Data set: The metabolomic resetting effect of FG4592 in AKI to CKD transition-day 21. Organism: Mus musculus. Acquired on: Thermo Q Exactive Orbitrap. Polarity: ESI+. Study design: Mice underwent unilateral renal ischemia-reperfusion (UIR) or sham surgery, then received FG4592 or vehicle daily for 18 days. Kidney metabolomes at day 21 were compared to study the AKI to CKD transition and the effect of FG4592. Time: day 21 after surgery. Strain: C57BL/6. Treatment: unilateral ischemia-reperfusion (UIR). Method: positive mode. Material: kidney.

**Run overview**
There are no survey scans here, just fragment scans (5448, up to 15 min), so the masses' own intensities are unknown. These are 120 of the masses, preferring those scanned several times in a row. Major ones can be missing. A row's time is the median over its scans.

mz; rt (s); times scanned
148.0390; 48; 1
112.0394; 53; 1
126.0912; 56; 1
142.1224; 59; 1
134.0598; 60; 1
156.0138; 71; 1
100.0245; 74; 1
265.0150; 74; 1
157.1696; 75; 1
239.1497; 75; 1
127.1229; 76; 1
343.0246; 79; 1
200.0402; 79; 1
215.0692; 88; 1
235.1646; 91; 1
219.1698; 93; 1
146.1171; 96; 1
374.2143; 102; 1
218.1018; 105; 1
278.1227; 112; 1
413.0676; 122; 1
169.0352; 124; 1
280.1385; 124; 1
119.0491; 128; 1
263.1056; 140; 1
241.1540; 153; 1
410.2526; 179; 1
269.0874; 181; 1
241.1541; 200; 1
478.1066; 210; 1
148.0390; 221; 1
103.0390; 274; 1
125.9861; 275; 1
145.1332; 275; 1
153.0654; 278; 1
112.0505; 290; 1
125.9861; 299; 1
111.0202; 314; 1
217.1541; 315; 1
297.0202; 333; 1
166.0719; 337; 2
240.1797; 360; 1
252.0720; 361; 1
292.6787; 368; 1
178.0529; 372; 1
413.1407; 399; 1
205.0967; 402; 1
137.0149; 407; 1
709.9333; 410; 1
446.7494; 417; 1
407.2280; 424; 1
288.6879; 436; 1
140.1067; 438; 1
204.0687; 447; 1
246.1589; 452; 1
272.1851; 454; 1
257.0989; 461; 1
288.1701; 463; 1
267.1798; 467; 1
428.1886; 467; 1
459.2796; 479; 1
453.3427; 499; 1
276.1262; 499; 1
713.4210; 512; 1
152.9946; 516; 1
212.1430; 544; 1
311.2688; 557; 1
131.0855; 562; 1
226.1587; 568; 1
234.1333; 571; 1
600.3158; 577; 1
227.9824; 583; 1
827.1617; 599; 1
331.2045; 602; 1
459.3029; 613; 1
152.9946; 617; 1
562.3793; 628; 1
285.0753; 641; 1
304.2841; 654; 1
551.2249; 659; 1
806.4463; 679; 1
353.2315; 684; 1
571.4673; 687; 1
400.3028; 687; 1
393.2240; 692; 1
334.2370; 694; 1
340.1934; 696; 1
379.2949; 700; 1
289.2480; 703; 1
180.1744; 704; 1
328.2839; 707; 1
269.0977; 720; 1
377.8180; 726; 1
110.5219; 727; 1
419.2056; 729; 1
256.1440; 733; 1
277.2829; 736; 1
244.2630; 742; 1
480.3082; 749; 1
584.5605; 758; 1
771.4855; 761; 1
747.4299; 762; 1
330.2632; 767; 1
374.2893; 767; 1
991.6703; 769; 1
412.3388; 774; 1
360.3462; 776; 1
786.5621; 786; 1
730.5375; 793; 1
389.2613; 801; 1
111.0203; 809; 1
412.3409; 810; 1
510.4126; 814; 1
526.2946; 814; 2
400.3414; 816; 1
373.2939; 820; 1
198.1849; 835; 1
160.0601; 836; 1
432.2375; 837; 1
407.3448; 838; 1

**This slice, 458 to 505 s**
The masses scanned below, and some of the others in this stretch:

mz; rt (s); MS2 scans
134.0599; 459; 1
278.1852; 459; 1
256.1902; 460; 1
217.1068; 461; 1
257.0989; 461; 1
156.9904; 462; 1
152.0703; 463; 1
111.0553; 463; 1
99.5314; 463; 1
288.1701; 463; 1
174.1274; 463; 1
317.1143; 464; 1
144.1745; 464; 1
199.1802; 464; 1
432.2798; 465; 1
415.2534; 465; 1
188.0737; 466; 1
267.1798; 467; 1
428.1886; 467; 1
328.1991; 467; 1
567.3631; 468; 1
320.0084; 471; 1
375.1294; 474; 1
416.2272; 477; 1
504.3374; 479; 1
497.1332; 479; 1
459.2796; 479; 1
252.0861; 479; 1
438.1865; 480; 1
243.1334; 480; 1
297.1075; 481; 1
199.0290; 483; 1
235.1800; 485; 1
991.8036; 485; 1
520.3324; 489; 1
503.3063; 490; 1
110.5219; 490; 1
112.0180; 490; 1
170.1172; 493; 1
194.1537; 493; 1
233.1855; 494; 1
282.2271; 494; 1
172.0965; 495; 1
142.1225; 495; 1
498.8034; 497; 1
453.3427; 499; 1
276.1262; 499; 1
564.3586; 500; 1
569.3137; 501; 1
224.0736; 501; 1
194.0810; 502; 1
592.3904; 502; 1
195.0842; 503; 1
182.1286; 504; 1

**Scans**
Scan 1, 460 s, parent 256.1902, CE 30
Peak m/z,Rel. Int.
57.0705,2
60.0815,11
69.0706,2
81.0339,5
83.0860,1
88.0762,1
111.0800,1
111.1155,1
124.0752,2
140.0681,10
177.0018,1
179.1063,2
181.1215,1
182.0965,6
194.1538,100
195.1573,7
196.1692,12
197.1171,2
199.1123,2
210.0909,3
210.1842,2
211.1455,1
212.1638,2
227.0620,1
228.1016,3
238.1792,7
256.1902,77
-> Best ion formula, uncertain: C14H26NO3+. This spectrum alone may not be enough to confirm it.
Peak assignments: 256.1902 C14H26NO3+ (precursor) | 196.1692 C12H22NO+ (loss of C2H4O2) | 194.1538 C12H20NO+ (loss of C2H6O2) | 81.0339 C5H5O+

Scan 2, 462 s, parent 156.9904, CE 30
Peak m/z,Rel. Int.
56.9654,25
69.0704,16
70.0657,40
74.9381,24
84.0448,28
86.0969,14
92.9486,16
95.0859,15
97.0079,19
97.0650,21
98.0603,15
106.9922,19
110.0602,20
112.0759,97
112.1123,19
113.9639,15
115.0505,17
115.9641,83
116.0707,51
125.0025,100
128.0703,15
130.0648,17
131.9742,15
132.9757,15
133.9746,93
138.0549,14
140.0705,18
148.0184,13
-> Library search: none. Formula: undetermined. The spectrum may be mixed.

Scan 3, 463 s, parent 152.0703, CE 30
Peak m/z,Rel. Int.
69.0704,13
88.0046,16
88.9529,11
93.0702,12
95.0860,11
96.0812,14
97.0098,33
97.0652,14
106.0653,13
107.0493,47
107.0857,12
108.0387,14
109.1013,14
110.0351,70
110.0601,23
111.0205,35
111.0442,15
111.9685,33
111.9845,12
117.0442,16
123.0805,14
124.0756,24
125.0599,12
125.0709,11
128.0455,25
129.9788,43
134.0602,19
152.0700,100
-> Ion C8H10NO2+, likely [M+H]+ of C8H9NO2; structure open.

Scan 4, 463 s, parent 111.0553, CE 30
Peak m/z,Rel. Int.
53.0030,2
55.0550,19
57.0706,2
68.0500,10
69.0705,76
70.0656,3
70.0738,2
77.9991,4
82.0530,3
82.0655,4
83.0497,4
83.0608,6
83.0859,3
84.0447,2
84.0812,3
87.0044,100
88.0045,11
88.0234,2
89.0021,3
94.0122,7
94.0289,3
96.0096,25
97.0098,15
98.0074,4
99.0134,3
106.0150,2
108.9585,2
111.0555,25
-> Best ion formula, uncertain: C5H7N2O+. This spectrum alone may not be enough to confirm it. Some main peaks are unassigned, so the spectrum may be mixed. The spectrum may be mixed.

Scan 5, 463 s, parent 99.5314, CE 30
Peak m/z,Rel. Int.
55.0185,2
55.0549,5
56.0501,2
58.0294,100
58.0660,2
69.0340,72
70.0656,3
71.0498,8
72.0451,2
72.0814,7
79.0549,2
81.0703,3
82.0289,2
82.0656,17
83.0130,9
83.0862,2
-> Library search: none. Formula: undetermined. The spectrum may be mixed.

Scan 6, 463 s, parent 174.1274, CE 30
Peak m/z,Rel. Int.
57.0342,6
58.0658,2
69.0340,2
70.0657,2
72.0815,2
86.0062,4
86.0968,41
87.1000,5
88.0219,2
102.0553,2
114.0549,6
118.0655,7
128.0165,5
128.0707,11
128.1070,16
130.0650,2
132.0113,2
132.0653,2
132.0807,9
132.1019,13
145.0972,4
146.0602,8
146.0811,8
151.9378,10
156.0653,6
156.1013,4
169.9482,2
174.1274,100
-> Best ion formula, uncertain: C12H16N+. The spectrum may be mixed.

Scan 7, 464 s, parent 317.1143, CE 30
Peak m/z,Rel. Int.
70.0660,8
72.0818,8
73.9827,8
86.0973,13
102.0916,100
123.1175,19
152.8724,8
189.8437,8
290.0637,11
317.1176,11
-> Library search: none. Formula: undetermined. Fragments with one fitting formula: 123.1175 C9H15+, 102.0916 C5H12NO+.

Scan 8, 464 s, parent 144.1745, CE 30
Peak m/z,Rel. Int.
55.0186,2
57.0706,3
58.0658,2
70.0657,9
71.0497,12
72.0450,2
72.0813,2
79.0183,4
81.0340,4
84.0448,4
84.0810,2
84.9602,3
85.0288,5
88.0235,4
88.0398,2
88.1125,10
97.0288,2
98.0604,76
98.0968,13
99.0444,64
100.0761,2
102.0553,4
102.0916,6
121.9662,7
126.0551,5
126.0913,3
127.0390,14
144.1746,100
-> Best ion formula, uncertain: C9H22N+. Some main peaks are unassigned, so the spectrum may be mixed. The spectrum may be mixed.

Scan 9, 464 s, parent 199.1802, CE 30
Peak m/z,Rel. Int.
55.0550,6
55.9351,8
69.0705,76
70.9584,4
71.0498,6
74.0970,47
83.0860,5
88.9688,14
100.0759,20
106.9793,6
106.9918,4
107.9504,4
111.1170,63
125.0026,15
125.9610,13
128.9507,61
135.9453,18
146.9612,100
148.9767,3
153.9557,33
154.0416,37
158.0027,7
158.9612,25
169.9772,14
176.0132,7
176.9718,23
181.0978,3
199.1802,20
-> Best ion formula, uncertain: C11H23N2O+. Some main peaks are unassigned, so the spectrum may be mixed. The spectrum may be mixed.

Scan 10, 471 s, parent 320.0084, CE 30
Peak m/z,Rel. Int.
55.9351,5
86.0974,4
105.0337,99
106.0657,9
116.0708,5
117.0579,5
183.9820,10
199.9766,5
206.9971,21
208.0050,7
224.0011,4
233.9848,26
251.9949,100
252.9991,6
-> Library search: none. Formula: undetermined. Fragments with one fitting formula: 116.0708 C5H10NO2+, 106.0657 C7H8N+.

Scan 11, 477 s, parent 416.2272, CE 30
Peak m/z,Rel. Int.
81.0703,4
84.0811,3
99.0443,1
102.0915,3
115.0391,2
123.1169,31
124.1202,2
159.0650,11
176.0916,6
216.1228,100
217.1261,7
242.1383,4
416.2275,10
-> Best ion formula, uncertain: C20H34NO8+.
Peak assignments: 416.2275 C20H34NO8+ (precursor) | 242.1383 C12H20NO4+ | 216.1228 C10H18NO4+ | 176.0916 C7H14NO4+ | 159.0650 C7H11O4+ | 123.1169 C9H15+

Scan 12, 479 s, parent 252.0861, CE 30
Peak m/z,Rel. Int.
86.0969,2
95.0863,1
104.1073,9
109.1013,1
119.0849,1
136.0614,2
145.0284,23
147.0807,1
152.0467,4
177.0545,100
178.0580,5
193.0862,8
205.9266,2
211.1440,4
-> The ion is C12H14NO5+.
Peak assignments: 193.0862 C11H13O3+ (loss of CHNO2) | 177.0545 C10H9O3+ (loss of C2H5NO2) | 145.0284 C9H5O2+

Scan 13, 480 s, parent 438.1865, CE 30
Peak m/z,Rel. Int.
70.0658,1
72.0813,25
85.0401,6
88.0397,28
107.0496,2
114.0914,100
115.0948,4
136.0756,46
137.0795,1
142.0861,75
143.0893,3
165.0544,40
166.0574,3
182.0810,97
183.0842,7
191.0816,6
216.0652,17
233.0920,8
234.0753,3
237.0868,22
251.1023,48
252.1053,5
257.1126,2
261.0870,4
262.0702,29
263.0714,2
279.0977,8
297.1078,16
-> Ion C20H28N3O8+, likely [M+H]+ of C20H27N3O8; structure open.
Peak assignments: 297.1078 C13H17N2O6+ | 279.0977 C13H15N2O5+ | 261.0870 C13H13N2O4+ | 251.1023 C12H15N2O4+ | 237.0868 C11H13N2O4+ | 233.0920 C12H13N2O3+ | 216.0652 C12H10NO3+ | 191.0816 C10H11N2O2+ | 182.0810 C9H12NO3+ | 165.0544 C9H9O3+ | 142.0861 C7H12NO2+ | 136.0756 C8H10NO+ | 114.0914 C6H12NO+ | 88.0397 C3H6NO2+ | 85.0401 C3H5N2O+ | 72.0813 C4H10N+
Structure candidates for C20H27N3O8 [M+H]+, most likely first: CC(=O)NC(C(=O)NC(CC(=O)O)C(=O)NC(Cc1ccc(O)cc1)C(=O)O)C(C)C (in silico) (22%) | not listed (78%)

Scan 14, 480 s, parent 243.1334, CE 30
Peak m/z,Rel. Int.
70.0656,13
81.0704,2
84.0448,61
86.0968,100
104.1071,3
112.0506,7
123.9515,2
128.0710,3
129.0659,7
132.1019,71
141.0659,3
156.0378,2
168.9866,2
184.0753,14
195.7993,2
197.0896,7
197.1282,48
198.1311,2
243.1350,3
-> The ion is C11H19N2O4+.
Peak assignments: 243.1350 C11H19N2O4+ (precursor) | 197.1282 C10H17N2O2+ (loss of CH2O2) | 132.1019 C6H14NO2+ | 129.0659 C5H9N2O2+ | 86.0968 C5H12N+ | 84.0448 C4H6NO+ | 70.0656 C4H8N+

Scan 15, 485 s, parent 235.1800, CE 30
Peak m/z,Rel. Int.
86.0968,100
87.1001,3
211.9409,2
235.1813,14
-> Ion C14H23N2O+, likely [M+H]+ of C14H22N2O; structure open. Class: Benzene and substituted derivatives.
Peak assignments: 235.1813 C14H23N2O+ (precursor) | 86.0968 C5H12N+

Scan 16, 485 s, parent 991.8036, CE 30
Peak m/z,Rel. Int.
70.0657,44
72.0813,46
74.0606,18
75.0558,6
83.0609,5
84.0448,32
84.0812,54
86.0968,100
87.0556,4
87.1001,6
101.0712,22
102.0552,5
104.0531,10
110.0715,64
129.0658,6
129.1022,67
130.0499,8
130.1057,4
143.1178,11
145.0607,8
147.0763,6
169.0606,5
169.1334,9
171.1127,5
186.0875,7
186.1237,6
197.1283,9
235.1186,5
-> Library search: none. Formula: undetermined. Fragments with one fitting formula: 147.0763 C5H11N2O3+, 145.0607 C5H9N2O3+, 143.1178 C7H15N2O+, 130.0499 C5H8NO3+, 129.1022 C6H13N2O+, 129.0658 C5H9N2O2+, 110.0715 C5H8N3+, 102.0552 C4H8NO2+, 101.0712 C4H9N2O+, 86.0968 C5H12N+, 84.0812 C5H10N+, 84.0448 C4H6NO+, 83.0609 C4H7N2+, 75.0558 C2H7N2O+, 74.0606 C3H8NO+, 72.0813 C4H10N+, 70.0657 C4H8N+. The spectrum may be mixed.

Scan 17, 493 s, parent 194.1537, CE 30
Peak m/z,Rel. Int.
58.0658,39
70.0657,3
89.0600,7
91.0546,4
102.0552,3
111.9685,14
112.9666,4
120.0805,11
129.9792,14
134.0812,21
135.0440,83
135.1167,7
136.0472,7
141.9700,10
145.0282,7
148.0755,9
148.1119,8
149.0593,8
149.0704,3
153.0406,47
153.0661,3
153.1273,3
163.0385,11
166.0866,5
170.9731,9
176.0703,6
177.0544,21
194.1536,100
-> Best ion formula, uncertain: C12H20NO+. This spectrum alone may not be enough to confirm it. The spectrum may be mixed.

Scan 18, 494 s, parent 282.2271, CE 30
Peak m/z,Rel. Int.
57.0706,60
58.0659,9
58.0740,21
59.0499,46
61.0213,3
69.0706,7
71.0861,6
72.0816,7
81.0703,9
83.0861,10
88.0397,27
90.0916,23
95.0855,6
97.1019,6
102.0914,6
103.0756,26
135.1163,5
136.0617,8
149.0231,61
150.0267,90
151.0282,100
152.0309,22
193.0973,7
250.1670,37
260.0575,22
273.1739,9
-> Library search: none. Formula: undetermined. Fragments with one fitting formula: 97.1019 C7H13+, 90.0916 C4H12NO+, 83.0861 C6H11+, 81.0703 C6H9+, 71.0861 C5H11+.

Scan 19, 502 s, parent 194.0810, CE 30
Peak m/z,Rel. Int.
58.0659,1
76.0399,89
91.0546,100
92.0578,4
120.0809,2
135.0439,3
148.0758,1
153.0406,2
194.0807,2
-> The ion is C10H12NO3+.
Peak assignments: 194.0807 C10H12NO3+ (precursor) | 91.0546 C7H7+ | 76.0399 C2H6NO2+

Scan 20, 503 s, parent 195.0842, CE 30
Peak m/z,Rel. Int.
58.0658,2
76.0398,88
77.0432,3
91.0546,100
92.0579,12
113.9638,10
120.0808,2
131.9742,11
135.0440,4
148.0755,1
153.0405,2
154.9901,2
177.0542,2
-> Likely Phenylacetylglycine, O=C(O)CNC(=O)Cc1ccccc1 (C10H11NO3, [M+H]+). Class: Carboxylic acids and derivatives. The selected precursor is its M+1 isotope peak.

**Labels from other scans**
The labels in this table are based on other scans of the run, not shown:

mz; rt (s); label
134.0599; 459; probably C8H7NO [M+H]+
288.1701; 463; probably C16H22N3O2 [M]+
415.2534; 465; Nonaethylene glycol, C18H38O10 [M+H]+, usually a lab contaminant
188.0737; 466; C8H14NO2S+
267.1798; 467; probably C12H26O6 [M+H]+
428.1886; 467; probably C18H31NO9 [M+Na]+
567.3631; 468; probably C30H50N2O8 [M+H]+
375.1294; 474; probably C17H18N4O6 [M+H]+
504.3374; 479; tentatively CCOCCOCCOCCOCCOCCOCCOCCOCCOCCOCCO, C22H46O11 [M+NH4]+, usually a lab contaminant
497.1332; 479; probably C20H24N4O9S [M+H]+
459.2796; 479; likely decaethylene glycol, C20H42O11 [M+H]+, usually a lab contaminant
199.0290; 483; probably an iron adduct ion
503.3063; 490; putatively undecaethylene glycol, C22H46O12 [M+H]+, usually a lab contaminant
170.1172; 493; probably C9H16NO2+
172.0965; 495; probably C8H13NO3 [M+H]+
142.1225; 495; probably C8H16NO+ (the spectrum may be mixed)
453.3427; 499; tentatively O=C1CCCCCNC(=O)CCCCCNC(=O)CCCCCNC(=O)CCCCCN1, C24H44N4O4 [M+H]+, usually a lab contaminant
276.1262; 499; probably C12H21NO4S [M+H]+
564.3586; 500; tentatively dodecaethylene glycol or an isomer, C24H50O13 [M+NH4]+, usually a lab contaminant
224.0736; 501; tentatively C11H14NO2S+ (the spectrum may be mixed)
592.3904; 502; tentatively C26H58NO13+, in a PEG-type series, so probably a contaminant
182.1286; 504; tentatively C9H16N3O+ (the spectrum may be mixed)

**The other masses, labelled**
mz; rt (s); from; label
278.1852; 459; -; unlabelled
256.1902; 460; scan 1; tentatively C14H26NO3+
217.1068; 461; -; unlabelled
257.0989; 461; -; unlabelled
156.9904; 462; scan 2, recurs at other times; unlabelled (perhaps background, or a peak's tail)
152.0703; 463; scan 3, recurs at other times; probably C8H9NO2 [M+H]+ (perhaps background, or a peak's tail)
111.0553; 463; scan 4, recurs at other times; tentatively C5H7N2O+ (the spectrum may be mixed) (perhaps background, or a peak's tail)
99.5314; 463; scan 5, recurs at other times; unlabelled (perhaps background, or a peak's tail)
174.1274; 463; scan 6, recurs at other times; tentatively C12H16N+ (the spectrum may be mixed) (perhaps background, or a peak's tail)
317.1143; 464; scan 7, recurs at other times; unlabelled (perhaps background, or a peak's tail)
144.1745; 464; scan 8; tentatively C9H22N+ (the spectrum may be mixed)
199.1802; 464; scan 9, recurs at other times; tentatively C11H23N2O+ (the spectrum may be mixed) (perhaps background, or a peak's tail)
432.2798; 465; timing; probably [M+NH4]+ of the molecule that gives 415.2534 (Nonaethylene glycol), usually a lab contaminant
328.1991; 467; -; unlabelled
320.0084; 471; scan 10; unlabelled
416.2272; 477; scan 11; tentatively C20H34NO8+
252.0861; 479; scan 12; C12H14NO5+
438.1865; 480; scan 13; probably C20H27N3O8 [M+H]+
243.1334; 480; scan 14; C11H19N2O4+
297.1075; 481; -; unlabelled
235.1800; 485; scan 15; probably C14H22N2O [M+H]+
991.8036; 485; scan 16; unlabelled
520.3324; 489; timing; probably [M+NH4]+ of the molecule that gives 503.3063 (putatively undecaethylene glycol), usually a lab contaminant
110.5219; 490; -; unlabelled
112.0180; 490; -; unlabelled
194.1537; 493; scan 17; tentatively C12H20NO+ (the spectrum may be mixed)
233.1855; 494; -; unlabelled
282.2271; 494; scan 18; unlabelled
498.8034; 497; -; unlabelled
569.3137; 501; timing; probably [M+Na]+ of the molecule that gives 564.3586 (tentatively dodecaethylene glycol or an isomer), usually a lab contaminant
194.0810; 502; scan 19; C10H12NO3+
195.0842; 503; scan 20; perhaps an isotope peak of C10H12NO3+

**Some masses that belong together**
- At 465 s, 2 masses probably come from one molecule, Nonaethylene glycol (C18H38O10), usually a lab contaminant: 415.2534 [M+H]+ and 432.2798 [M+NH4]+.
- At 490 s, 2 masses probably come from one molecule, putatively undecaethylene glycol (C22H46O12), usually a lab contaminant: 503.3063 [M+H]+ and 520.3324 [M+NH4]+.
- At 500 s, 2 masses probably come from one molecule, tentatively dodecaethylene glycol or an isomer (C24H50O13), usually a lab contaminant: 564.3586 [M+NH4]+ and 569.3137 [M+Na]+.